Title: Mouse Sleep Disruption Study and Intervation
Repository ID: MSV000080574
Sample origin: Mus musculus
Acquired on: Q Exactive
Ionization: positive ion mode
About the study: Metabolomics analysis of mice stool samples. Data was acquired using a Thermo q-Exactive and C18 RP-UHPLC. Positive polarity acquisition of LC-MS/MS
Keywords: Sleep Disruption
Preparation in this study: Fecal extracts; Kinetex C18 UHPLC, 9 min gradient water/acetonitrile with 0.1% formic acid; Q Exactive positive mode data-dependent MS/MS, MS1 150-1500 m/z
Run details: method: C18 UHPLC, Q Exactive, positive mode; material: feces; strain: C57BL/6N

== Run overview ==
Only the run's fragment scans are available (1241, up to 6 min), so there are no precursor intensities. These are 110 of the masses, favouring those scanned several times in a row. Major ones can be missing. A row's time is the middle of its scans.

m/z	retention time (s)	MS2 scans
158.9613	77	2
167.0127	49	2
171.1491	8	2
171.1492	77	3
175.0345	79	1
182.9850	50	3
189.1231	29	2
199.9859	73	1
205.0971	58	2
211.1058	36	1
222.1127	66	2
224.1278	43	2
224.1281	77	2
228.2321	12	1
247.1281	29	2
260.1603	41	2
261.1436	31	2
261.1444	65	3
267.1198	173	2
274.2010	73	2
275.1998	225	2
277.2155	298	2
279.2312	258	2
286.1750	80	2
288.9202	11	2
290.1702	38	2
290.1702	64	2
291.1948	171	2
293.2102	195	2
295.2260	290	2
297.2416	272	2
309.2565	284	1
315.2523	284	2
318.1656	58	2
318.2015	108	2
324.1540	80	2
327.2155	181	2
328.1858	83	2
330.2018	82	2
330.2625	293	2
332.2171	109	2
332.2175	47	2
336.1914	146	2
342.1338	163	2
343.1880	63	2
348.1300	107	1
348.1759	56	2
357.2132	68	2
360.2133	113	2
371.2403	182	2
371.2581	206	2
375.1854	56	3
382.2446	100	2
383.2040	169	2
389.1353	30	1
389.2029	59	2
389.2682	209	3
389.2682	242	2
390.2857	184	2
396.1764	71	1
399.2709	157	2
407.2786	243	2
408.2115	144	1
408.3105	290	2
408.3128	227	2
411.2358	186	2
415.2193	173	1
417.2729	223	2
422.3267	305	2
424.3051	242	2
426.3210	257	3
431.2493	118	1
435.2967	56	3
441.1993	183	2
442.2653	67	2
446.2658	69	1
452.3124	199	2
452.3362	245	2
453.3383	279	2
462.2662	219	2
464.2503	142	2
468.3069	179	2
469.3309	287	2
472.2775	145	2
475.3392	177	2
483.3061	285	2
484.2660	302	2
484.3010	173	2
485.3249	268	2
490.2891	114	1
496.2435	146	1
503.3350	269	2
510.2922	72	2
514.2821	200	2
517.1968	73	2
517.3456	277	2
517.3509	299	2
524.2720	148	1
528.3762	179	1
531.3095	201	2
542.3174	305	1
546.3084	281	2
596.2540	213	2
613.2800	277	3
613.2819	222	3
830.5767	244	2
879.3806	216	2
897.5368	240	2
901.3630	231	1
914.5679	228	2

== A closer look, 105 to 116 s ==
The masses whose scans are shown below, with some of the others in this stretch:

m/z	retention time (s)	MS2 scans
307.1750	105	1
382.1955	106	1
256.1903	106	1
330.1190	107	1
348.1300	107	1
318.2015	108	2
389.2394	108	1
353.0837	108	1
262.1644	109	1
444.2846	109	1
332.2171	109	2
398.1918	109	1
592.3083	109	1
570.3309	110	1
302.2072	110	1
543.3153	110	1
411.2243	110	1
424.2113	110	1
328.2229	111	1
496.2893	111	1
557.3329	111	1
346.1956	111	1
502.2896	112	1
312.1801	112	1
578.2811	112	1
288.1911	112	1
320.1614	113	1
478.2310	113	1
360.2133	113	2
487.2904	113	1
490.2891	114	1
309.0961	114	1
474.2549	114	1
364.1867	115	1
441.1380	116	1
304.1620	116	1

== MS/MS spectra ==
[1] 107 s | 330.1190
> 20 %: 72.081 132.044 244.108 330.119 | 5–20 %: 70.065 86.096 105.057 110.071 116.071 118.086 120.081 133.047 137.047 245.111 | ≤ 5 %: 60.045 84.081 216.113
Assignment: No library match. Formula: undetermined. By mass alone: 120.081 C8H10N+, 118.086 C5H12NO2+, 116.071 C5H10NO2+, 86.096 C5H12N+, 72.081 C4H10N+, 70.065 C4H8N+. Often a marker: 86.096 (leucine or isoleucine immonium); isomers are possible.

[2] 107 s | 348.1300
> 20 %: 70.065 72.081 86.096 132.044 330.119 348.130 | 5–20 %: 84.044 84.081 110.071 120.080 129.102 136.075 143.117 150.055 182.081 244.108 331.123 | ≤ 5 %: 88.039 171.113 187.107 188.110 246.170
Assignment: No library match. Formula: undetermined. Neutral losses: H2O to 330.119. By mass alone: 120.080 C8H10N+, 88.039 C3H6NO2+, 86.096 C5H12N+, 84.081 C5H10N+, 84.044 C4H6NO+, 72.081 C4H10N+, 70.065 C4H8N+. Often a marker: 86.096 (leucine or isoleucine immonium), 84.081 (lysine or pipecolate immonium), 70.065 (proline immonium); isomers are possible.

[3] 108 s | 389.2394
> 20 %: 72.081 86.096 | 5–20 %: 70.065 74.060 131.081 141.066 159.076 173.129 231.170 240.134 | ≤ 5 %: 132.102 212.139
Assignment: Likely formula C17H32N4O6 ([M+H]+, ion C17H33N4O6+). A better scan would help confirm this. Confidence 0.87.
Annotated peaks:
240.134 C11H18N3O3+ (C6H15NO3 lost)
231.170 C11H23N2O3+ (C6H10N2O3 lost)
212.139 C10H18N3O2+ (C7H15NO4 lost)
173.129 C8H17N2O2+
159.076 C6H11N2O3+
141.066 C6H9N2O2+
132.102 C6H14NO2+
131.081 C5H11N2O2+
86.096 C5H12N+
74.060 C3H8NO+
72.081 C4H10N+
70.065 C4H8N+

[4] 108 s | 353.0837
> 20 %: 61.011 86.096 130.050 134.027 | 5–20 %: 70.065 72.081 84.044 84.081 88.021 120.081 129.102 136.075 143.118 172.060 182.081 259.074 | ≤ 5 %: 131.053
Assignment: Likely formula C12H20N2O6S2 ([M+H]+, ion C12H21N2O6S2+). Confidence 0.96. Likely class: Carboxylic acids and derivatives.
Chance of each structure for C12H20N2O6S2 [M+H]+:
CSCSCC(NC(=O)CCC(NC(C)=O)C(=O)O)C(=O)O (in silico): 0.17
other: 0.83
Annotated peaks:
259.074 C10H15N2O4S+ (C2H6O2S lost)
182.081 C9H12NO3+ (C3H9NO3S2 lost)
172.060 C7H10NO4+ (C5H11NO2S2 lost)
143.118 C7H15N2O+
136.075 C8H10NO+
134.027 C4H8NO2S+
130.050 C5H8NO3+
129.102 C6H13N2O+
120.081 C8H10N+
88.021 C3H6NS+
86.096 C5H12N+
84.081 C5H10N+
84.044 C4H6NO+
72.081 C4H10N+
70.065 C4H8N+
61.011 C2H5S+

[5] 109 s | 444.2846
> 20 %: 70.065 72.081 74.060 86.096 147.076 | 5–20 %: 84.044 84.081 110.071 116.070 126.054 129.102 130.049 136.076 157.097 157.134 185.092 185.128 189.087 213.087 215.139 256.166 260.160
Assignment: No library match. Tentative formulas, best first: C25H38N3O4+, score 0.36. By mass alone: 157.134 C8H17N2O+, 157.097 C7H13N2O2+, 147.076 C5H11N2O3+, 136.076 C8H10NO+, 130.049 C5H8NO3+, 129.102 C6H13N2O+, 116.070 C5H10NO2+, 86.096 C5H12N+, 84.081 C5H10N+, 84.044 C4H6NO+, 74.060 C3H8NO+, 72.081 C4H10N+, 70.065 C4H8N+. Often a marker: 86.096 (leucine or isoleucine immonium), 70.065 (proline immonium); isomers are possible.

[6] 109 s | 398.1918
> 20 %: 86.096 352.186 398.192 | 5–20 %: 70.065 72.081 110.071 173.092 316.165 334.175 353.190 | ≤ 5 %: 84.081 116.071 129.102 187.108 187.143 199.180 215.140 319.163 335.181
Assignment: Best ion formula, uncertain: C18H28N3O7+. Confidence 0.72.
Annotated peaks:
398.192 C18H28N3O7+ (precursor)
352.186 C17H26N3O5+ (CH2O2 lost)
334.175 C17H24N3O4+ (CH2O2 + H2O lost)
316.165 C17H22N3O3+
215.140 C10H19N2O3+ (C8H9NO4 lost)
199.180 C11H23N2O+ (C7H5NO6 lost)
187.143 C9H19N2O2+
187.108 C8H15N2O3+
173.092 C7H13N2O3+
129.102 C6H13N2O+
116.071 C5H10NO2+
110.071 C5H8N3+
86.096 C5H12N+
84.081 C5H10N+
72.081 C4H10N+
70.065 C4H8N+

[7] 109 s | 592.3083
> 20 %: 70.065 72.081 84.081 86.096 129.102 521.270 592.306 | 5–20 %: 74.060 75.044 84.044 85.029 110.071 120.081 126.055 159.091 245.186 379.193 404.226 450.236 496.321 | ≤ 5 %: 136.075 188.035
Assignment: Likely formula C25H43N7O8 ([M+Na]+, ion C25H43N7NaO8+). Another ion of the same compound would help confirm this. Confidence 0.75.
Annotated peaks:
592.306 C25H43N7NaO8+ (precursor)
245.186 C12H25N2O3+
188.035 C10H6NO3+
159.091 C10H11N2+
136.075 C8H10NO+
129.102 C6H13N2O+
126.055 C6H8NO2+
120.081 C8H10N+
110.071 C5H8N3+
86.096 C5H12N+
85.029 C4H5O2+
84.081 C5H10N+
84.044 C4H6NO+
75.044 C3H7O2+
74.060 C3H8NO+
72.081 C4H10N+
70.065 C4H8N+

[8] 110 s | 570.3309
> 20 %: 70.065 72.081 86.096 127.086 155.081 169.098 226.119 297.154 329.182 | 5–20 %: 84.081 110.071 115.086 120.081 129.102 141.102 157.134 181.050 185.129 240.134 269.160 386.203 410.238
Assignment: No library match. Formula: undetermined. By mass alone: 157.134 C8H17N2O+, 129.102 C6H13N2O+, 120.081 C8H10N+, 115.086 C5H11N2O+, 110.071 C5H8N3+, 86.096 C5H12N+, 84.081 C5H10N+, 72.081 C4H10N+, 70.065 C4H8N+. Often a marker: 86.096 (leucine or isoleucine immonium), 84.081 (lysine or pipecolate immonium), 70.065 (proline immonium); isomers are possible.

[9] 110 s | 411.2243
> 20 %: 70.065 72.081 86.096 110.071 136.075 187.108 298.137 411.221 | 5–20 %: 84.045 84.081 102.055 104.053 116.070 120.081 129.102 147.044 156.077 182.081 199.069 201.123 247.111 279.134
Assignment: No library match. Formula: undetermined. By mass alone: 129.102 C6H13N2O+, 120.081 C8H10N+, 116.070 C5H10NO2+, 102.055 C4H8NO2+, 86.096 C5H12N+, 84.081 C5H10N+, 84.045 C4H6NO+, 72.081 C4H10N+, 70.065 C4H8N+. Often a marker: 86.096 (leucine or isoleucine immonium), 84.081 (lysine or pipecolate immonium), 70.065 (proline immonium); isomers are possible.

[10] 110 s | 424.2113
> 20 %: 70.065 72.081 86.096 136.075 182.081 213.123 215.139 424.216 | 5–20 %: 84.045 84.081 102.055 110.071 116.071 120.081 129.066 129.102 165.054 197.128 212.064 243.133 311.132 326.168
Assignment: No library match. Formula: undetermined. By mass alone: 129.066 C5H9N2O2+, 120.081 C8H10N+, 116.071 C5H10NO2+, 102.055 C4H8NO2+, 86.096 C5H12N+, 84.081 C5H10N+, 84.045 C4H6NO+, 72.081 C4H10N+, 70.065 C4H8N+. Often a marker: 86.096 (leucine or isoleucine immonium), 84.081 (lysine or pipecolate immonium), 84.045 (glutamate or glutamine fragment); isomers are possible.

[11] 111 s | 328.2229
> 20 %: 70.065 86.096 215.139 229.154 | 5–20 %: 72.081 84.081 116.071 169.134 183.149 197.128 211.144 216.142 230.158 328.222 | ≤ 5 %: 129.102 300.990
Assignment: Likely formula C16H29N3O4 ([M+H]+, ion C16H30N3O4+). Confidence 1.00. Likely class: Carboxylic acids and derivatives.
Chance of each structure for C16H29N3O4 [M+H]+:
Ile-Pro-Val, CCC(C)C(N)C(=O)N1CCCC1C(=O)NC(C(=O)O)C(C)C: 0.28
Leu-Pro-Val, CC(C)CC(N)C(=O)N1CCCC1C(=O)NC(C(=O)O)C(C)C: 0.10
CCC(C)C(NC(=O)C1CCCN1C(=O)C(N)C(C)C)C(=O)O: 0.03
other: 0.59
Annotated peaks:
328.222 C16H30N3O4+ (precursor)
229.154 C11H21N2O3+ (C5H9NO lost)
215.139 C10H19N2O3+ (C6H11NO lost)
211.144 C11H19N2O2+ (C5H11NO2 lost)
197.128 C10H17N2O2+ (C6H13NO2 lost)
183.149 C10H19N2O+ (C6H11NO3 lost)
169.134 C9H17N2O+ (C7H13NO3 lost)
129.102 C6H13N2O+ (C10H17NO3 lost)
116.071 C5H10NO2+
86.096 C5H12N+
84.081 C5H10N+
72.081 C4H10N+
70.065 C4H8N+

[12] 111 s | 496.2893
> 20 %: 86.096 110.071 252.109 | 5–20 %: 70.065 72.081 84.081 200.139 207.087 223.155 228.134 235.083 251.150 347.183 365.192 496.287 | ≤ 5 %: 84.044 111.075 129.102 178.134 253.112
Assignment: Likely formula C22H37N7O6 ([M+H]+, ion C22H38N7O6+). Confidence 0.97. Likely class: Polypeptides.
Annotated peaks:
496.287 C22H38N7O6+ (precursor)
365.192 C16H25N6O4+ (C6H13NO2 lost)
347.183 C16H23N6O3+ (C6H15NO3 lost)
252.109 C10H14N5O3+
251.150 C12H19N4O2+
235.083 C10H11N4O3+
228.134 C10H18N3O3+
223.155 C11H19N4O+
200.139 C9H18N3O2+
178.134 C10H16N3+
129.102 C6H13N2O+
110.071 C5H8N3+
86.096 C5H12N+
84.081 C5H10N+
84.044 C4H6NO+
72.081 C4H10N+
70.065 C4H8N+

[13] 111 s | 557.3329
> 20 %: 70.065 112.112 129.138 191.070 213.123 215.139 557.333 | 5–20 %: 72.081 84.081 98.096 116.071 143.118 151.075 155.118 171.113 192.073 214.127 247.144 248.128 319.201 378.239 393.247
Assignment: Likely formula C30H44N4O6 ([M+H]+, ion C30H45N4O6+). A better scan would help confirm this. Confidence 0.72.
Annotated peaks:
557.333 C30H45N4O6+ (precursor)
378.239 C20H32N3O4+ (C10H13NO2 lost)
319.201 C18H27N2O3+
248.128 C14H18NO3+
247.144 C14H19N2O2+
215.139 C10H19N2O3+
213.123 C10H17N2O3+
191.070 C11H11O3+
171.113 C8H15N2O2+
155.118 C8H15N2O+
151.075 C9H11O2+
143.118 C7H15N2O+
129.138 C7H17N2+
116.071 C5H10NO2+
112.112 C7H14N+
98.096 C6H12N+
84.081 C5H10N+
72.081 C4H10N+
70.065 C4H8N+

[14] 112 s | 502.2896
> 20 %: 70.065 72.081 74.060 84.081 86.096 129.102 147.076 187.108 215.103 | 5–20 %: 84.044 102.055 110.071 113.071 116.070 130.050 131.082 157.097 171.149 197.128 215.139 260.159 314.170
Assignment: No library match. Tentative formulas, best first: C27H40N3O6+, score 0.17. By mass alone: 147.076 C5H11N2O3+, 131.082 C5H11N2O2+, 130.050 C5H8NO3+, 116.070 C5H10NO2+, 113.071 C5H9N2O+, 110.071 C5H8N3+, 102.055 C4H8NO2+, 86.096 C5H12N+, 84.081 C5H10N+, 84.044 C4H6NO+, 74.060 C3H8NO+, 72.081 C4H10N+, 70.065 C4H8N+. Often a marker: 110.071 (histidine immonium), 86.096 (leucine or isoleucine immonium), 84.081 (lysine or pipecolate immonium); isomers are possible.

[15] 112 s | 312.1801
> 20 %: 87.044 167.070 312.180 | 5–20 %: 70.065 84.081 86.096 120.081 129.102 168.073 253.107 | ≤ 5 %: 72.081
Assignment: Likely formula C16H26NO5 ([M]+, ion C16H26NO5+). Confidence 0.73.
Annotated peaks:
312.180 C16H26NO5+ (precursor)
253.107 C13H17O5+ (C3H9N lost)
167.070 C9H11O3+ (C7H15NO2 lost)
120.081 C8H10N+ (C8H16O5 lost)
87.044 C4H7O2+
86.096 C5H12N+
84.081 C5H10N+
72.081 C4H10N+
70.065 C4H8N+

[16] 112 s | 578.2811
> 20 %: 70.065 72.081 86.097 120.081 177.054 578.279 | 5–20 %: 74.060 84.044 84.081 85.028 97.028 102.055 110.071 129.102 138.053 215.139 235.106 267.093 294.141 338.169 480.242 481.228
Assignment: Likely formula C25H41N5O9 ([M+Na]+, ion C25H41N5NaO9+). A better scan would help confirm this. Confidence 0.82.
Annotated peaks:
578.279 C25H41N5NaO9+ (precursor)
235.106 C10H16N2NaO3+
215.139 C10H19N2O3+
177.054 C10H9O3+
138.053 C5H9NNaO2+
129.102 C6H13N2O+
120.081 C8H10N+
110.071 C5H8N3+
102.055 C4H8NO2+
97.028 C5H5O2+
86.097 C5H12N+
85.028 C4H5O2+
84.081 C5H10N+
84.044 C4H6NO+
74.060 C3H8NO+
72.081 C4H10N+
70.065 C4H8N+

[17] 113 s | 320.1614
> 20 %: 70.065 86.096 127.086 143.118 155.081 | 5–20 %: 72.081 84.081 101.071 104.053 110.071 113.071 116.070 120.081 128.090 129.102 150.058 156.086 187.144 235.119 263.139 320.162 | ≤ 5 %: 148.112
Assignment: [M+H]+ of C16H21N3O4; a weak lead is Gly-Phe-Pro, NCC(=O)NC(Cc1ccccc1)C(=O)N1CCCC1C(=O)O or something close to it. Confidence 0.51.
Chance of each structure for C16H21N3O4 [M+H]+:
Gly-Phe-Pro, NCC(=O)NC(Cc1ccccc1)C(=O)N1CCCC1C(=O)O: 0.34
Gly-Pro-Phe, NCC(=O)N1CCCC1C(=O)NC(Cc1ccccc1)C(=O)O: 0.15
other: 0.51
Annotated peaks:
320.162 C16H22N3O4+ (precursor)
263.139 C14H19N2O3+ (C2H3NO lost)
155.081 C7H11N2O2+ (C9H11NO2 lost)
148.112 C10H14N+ (C6H8N2O4 lost)
143.118 C7H15N2O+ (C9H7NO3 lost)
129.102 C6H13N2O+ (C10H9NO3 lost)
127.086 C6H11N2O+ (C10H11NO3 lost)
120.081 C8H10N+
116.070 C5H10NO2+
113.071 C5H9N2O+
110.071 C5H8N3+
101.071 C4H9N2O+
86.096 C5H12N+
84.081 C5H10N+
72.081 C4H10N+
70.065 C4H8N+

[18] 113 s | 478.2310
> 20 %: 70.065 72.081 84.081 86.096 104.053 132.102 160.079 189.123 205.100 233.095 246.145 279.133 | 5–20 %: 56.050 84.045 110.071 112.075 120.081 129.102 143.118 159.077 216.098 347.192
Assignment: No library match. Formula: undetermined. By mass alone: 120.081 C8H10N+, 86.096 C5H12N+, 84.081 C5H10N+, 84.045 C4H6NO+, 72.081 C4H10N+, 70.065 C4H8N+, 56.050 C3H6N+. Often a marker: 86.096 (leucine or isoleucine immonium), 84.081 (lysine or pipecolate immonium), 84.045 (glutamate or glutamine fragment); isomers are possible.

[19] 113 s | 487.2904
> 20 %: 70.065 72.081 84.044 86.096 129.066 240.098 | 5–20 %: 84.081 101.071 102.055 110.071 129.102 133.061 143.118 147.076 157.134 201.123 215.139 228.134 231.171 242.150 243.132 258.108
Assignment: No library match. Tentative formulas, best first: C26H39N4O5+, score 0.14. By mass alone: 157.134 C8H17N2O+, 147.076 C5H11N2O3+, 143.118 C7H15N2O+, 129.066 C5H9N2O2+, 102.055 C4H8NO2+, 101.071 C4H9N2O+, 86.096 C5H12N+, 84.081 C5H10N+, 84.044 C4H6NO+, 72.081 C4H10N+, 70.065 C4H8N+. Often a marker: 86.096 (leucine or isoleucine immonium), 84.081 (lysine or pipecolate immonium), 84.044 (glutamate or glutamine fragment); isomers are possible.

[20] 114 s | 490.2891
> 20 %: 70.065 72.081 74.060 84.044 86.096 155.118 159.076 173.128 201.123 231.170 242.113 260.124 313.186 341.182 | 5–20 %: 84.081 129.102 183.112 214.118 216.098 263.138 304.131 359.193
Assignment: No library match. Formula: undetermined. By mass alone: 159.076 C6H11N2O3+, 129.102 C6H13N2O+, 86.096 C5H12N+, 84.081 C5H10N+, 84.044 C4H6NO+, 74.060 C3H8NO+, 72.081 C4H10N+, 70.065 C4H8N+. Often a marker: 86.096 (leucine or isoleucine immonium), 84.081 (lysine or pipecolate immonium), 84.044 (glutamate or glutamine fragment); isomers are possible.

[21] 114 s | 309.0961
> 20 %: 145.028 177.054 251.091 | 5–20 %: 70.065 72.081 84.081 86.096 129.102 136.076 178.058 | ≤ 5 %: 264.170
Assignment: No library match. Formula: undetermined. Neutral losses: C5H8O4 to 177.054. By mass alone: 136.076 C8H10NO+, 129.102 C6H13N2O+, 86.096 C5H12N+, 84.081 C5H10N+, 72.081 C4H10N+, 70.065 C4H8N+. Often a marker: 86.096 (leucine or isoleucine immonium); isomers are possible.

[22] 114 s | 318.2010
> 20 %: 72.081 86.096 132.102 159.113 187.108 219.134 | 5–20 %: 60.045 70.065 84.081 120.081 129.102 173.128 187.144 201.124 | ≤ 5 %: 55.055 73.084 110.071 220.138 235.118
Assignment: Likely formula C14H27N3O5 ([M+H]+, ion C14H28N3O5+). A better scan would help confirm this. Confidence 0.82.
Annotated peaks:
219.134 C9H19N2O4+ (C5H9NO lost)
201.124 C9H17N2O3+ (C5H11NO2 lost)
187.144 C9H19N2O2+ (C5H9NO3 lost)
187.108 C8H15N2O3+ (C6H13NO2 lost)
173.128 C8H17N2O2+ (C6H11NO3 lost)
159.113 C7H15N2O2+ (C7H13NO3 lost)
132.102 C6H14NO2+ (C8H14N2O3 lost)
129.102 C6H13N2O+ (C8H15NO4 lost)
120.081 C8H10N+
110.071 C5H8N3+
86.096 C5H12N+
84.081 C5H10N+
72.081 C4H10N+
70.065 C4H8N+
60.045 C2H6NO+
55.055 C4H7+

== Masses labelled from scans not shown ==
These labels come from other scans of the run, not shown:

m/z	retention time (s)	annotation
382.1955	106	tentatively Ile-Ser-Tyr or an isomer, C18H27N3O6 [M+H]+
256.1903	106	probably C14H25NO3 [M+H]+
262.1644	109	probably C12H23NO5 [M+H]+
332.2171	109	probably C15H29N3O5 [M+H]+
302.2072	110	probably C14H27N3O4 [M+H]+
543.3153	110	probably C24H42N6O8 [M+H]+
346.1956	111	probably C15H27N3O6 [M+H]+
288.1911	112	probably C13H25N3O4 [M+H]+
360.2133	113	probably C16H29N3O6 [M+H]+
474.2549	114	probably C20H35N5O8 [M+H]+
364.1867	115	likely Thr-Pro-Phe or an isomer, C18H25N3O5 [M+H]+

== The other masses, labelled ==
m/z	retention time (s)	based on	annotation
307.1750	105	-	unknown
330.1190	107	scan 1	unknown
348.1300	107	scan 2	unknown
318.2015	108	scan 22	probably C14H27N3O5 [M+H]+
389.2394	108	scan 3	probably C17H32N4O6 [M+H]+
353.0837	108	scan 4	probably C12H20N2O6S2 [M+H]+
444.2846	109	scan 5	unknown
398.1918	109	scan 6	tentatively C18H28N3O7+
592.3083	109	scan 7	probably C25H43N7O8 [M+Na]+
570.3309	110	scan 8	unknown
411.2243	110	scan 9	unknown
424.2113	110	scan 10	unknown
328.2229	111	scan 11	probably C16H29N3O4 [M+H]+
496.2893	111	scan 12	probably C22H37N7O6 [M+H]+
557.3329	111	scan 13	probably C30H44N4O6 [M+H]+
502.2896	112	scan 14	unknown
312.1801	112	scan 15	probably C16H26NO5 [M]+
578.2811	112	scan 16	probably C25H41N5O9 [M+Na]+
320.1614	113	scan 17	tentatively Gly-Phe-Pro or an isomer, C16H21N3O4 [M+H]+
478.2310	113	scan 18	unknown
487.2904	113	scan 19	unknown
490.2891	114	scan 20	unknown
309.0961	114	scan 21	unknown
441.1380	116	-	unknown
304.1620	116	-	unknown